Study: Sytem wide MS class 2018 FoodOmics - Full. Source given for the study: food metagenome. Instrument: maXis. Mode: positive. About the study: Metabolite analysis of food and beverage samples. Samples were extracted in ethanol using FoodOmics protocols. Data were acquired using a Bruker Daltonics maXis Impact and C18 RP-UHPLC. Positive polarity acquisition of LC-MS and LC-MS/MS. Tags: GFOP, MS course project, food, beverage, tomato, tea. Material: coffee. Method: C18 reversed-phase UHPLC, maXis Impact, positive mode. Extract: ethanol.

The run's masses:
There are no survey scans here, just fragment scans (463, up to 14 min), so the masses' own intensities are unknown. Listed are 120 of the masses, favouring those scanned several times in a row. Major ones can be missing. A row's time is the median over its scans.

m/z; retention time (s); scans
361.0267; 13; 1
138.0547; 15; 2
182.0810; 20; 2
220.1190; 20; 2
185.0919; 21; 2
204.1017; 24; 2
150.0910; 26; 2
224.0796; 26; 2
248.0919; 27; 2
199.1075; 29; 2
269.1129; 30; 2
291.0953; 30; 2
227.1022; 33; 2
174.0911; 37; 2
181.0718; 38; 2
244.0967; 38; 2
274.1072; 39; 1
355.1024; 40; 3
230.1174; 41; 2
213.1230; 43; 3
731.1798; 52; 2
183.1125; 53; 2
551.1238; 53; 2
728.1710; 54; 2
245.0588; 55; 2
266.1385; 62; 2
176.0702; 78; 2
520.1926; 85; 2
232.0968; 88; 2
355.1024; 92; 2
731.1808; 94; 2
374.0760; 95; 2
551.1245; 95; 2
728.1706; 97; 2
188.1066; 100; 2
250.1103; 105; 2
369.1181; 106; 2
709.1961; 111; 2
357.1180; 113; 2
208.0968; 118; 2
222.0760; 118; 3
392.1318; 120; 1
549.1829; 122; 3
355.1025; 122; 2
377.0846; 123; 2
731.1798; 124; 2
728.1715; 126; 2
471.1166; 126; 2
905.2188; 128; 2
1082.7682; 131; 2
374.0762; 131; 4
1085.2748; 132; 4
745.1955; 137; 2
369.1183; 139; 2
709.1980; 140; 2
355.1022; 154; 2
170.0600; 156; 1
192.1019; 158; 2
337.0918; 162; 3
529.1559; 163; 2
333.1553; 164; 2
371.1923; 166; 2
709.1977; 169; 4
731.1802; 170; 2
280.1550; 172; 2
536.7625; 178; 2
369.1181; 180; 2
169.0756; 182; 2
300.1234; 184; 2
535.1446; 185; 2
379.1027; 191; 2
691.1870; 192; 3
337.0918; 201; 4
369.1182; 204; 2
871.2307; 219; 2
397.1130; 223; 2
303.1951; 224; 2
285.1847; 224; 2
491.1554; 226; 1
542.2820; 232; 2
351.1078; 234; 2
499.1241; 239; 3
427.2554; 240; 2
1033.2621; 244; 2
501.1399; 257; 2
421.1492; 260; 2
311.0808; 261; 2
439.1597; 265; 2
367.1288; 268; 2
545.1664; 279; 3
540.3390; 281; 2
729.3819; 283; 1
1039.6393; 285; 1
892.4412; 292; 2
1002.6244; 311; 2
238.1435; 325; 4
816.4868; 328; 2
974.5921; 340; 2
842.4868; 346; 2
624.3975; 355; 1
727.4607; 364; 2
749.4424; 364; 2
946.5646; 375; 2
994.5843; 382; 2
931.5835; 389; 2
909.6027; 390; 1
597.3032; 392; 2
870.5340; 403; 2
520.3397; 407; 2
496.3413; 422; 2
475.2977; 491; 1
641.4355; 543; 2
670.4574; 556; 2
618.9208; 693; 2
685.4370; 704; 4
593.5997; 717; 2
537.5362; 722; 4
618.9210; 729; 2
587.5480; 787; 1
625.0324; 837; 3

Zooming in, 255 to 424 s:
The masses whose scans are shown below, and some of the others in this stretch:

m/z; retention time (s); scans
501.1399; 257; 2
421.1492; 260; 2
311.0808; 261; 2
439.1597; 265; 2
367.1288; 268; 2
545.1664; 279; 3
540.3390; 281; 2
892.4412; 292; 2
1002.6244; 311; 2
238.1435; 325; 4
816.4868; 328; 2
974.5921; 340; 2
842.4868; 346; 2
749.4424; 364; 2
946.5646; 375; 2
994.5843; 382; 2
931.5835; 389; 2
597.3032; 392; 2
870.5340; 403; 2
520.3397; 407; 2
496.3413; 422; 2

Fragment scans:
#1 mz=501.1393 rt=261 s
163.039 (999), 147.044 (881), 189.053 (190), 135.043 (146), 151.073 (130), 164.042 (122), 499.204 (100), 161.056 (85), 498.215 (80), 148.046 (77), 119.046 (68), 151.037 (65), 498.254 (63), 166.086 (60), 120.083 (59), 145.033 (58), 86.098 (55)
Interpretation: Tentative composition C25H25O11+. This ion alone may not settle the call.
Peaks: 135.043 C8H7O2+ | 147.044 C9H7O2+ | 189.053 C11H9O3+

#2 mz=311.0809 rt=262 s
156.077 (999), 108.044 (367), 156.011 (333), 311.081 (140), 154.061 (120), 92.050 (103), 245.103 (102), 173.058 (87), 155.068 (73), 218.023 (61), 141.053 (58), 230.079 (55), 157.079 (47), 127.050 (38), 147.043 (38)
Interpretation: [M+H]+ of C12H14N4O4S, probably Sulfadimethoxine, COc1cc(NS(=O)(=O)c2ccc(N)cc2)nc(OC)n1. Class: Benzene and substituted derivatives.
Ranked candidates for C12H14N4O4S [M+H]+: Sulfadimethoxine, COc1cc(NS(=O)(=O)c2ccc(N)cc2)nc(OC)n1 79% | sulphamoprine, COc1cc(OC)nc(NS(=O)(=O)c2ccc(N)cc2)n1 9% | Sulfadoxine, COc1ncnc(NS(=O)(=O)c2ccc(N)cc2)c1OC 5% | none of these 7%
Peaks: 92.050 C6H6N+ (piece *c1ccc(N)cc1) | 108.044 C6H6NO+ | 154.061 C6H8N3O2+ (piece *Nc1cc(OC)nc(OC)n1) | 156.011 C6H6NO2S+ (piece *S(=O)(=O)c1ccc(N)cc1) | 156.077 C6H10N3O2+ (piece *Nc1cc(OC)nc(OC)n1) | 218.023 C6H8N3O4S+ (piece *S(=O)(=O)Nc1cc(OC)nc(OC)n1) | 245.103 C12H13N4O2+ (H2O2S lost) | 311.081 precursor

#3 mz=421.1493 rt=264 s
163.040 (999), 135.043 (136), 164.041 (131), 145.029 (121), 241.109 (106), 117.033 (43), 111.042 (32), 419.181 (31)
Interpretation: Tentative composition C21H25O9+. This ion alone may not settle the call.
Peaks: 117.033 C8H5O+ | 135.043 C8H7O2+ | 145.029 C9H5O2+

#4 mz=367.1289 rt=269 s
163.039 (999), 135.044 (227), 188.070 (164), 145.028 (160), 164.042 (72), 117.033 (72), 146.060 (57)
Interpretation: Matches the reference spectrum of N-Caffeoyltryptophan. Formula C20H18N2O5, ion [M+H]+, structure c1(O)ccc(C=CC(=O)NC(Cc2c[nH]c3ccccc23)C(=O)O)cc1O. Compound class: Carboxylic acids and derivatives.
Peaks: 117.033 C8H5O+ | 135.044 C8H7O2+ (piece *C=Cc1ccc(O)c(O)c1) | 145.028 C9H5O2+ | 146.060 C9H8NO+ | 188.070 C11H10NO2+ (piece *C(Cc1c[nH]c2ccccc12)C(=O)O)

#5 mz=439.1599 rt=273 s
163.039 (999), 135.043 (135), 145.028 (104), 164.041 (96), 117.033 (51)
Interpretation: C21H27O10+; most likely C21H26O10 as [M+H]+. No structure assigned.
Peaks: 117.033 C8H5O+ | 135.043 C8H7O2+ | 145.028 C9H5O2+

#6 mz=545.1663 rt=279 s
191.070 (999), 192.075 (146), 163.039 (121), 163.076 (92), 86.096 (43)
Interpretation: The ion is C27H29O12+. Class: Organooxygen compounds.
Peaks: 163.076 C10H11O2+ | 191.070 C11H11O3+

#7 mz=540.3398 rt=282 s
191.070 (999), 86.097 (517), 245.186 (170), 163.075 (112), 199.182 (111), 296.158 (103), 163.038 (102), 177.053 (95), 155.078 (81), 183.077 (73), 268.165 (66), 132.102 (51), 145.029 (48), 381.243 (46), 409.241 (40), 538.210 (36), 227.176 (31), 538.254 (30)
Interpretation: C26H46N5O7+; most likely C26H45N5O7 as [M+H]+. No structure assigned. Class: Polypeptides. A better scan would help confirm this.
Peaks: 86.097 C5H12N+ | 132.102 C6H14NO2+ | 163.075 C10H11O2+ | 183.077 C8H11N2O3+ | 191.070 C11H11O3+ | 245.186 C12H25N2O3+ | 268.165 C13H22N3O3+

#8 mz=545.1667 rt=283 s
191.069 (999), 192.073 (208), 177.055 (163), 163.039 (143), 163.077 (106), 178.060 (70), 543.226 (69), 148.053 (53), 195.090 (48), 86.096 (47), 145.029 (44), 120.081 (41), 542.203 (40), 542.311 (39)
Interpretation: C27H29O12+; most likely C27H28O12 as [M+H]+. No structure assigned. Class: Organooxygen compounds. A better scan would help confirm this.
Peaks: 177.055 C10H9O3+ | 191.069 C11H11O3+

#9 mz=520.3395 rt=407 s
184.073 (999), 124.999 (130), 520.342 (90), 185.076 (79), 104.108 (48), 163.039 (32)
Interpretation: LPC 18:2, C26H50NO7P, [M+H]+; lysophosphatidylcholine by its class-specific fragments.
Peaks: 104.108 C5H14NO+ | 124.999 C2H6O4P+ | 184.073 C5H15NO4P+ | 520.342 precursor

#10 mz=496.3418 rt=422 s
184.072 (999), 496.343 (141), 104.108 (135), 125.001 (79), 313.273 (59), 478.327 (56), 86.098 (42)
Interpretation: Lipid: LPC 16:0 (C24H50NO7P, [M+H]+). The spectrum gives chain length, not branching or attachment site.
Peaks: 184.072 C5H15NO4P+ | 313.273 C19H37O3+ (C5H14NO4P lost) | 478.327 C24H49NO6P+ (H2O lost) | 496.343 precursor

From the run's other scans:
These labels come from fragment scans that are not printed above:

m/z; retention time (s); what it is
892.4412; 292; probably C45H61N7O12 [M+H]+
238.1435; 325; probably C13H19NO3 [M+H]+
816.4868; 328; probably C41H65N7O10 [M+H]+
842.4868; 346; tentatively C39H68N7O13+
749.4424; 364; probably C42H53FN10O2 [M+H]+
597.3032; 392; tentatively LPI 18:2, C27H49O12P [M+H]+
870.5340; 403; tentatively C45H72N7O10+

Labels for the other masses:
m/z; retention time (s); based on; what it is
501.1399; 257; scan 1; tentatively C25H25O11+
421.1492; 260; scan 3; tentatively C21H25O9+
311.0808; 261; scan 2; likely Sulfadimethoxine, C12H14N4O4S [M+H]+, often an added standard
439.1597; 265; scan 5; probably C21H26O10 [M+H]+
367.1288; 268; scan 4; putatively N-Caffeoyltryptophan, C20H18N2O5 [M+H]+
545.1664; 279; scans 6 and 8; probably C27H28O12 [M+H]+
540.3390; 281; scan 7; probably C26H45N5O7 [M+H]+
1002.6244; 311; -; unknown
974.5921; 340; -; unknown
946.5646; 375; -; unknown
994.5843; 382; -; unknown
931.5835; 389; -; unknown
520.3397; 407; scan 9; LPC 18:2, C26H50NO7P [M+H]+
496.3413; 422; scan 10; LPC 16:0, C24H50NO7P [M+H]+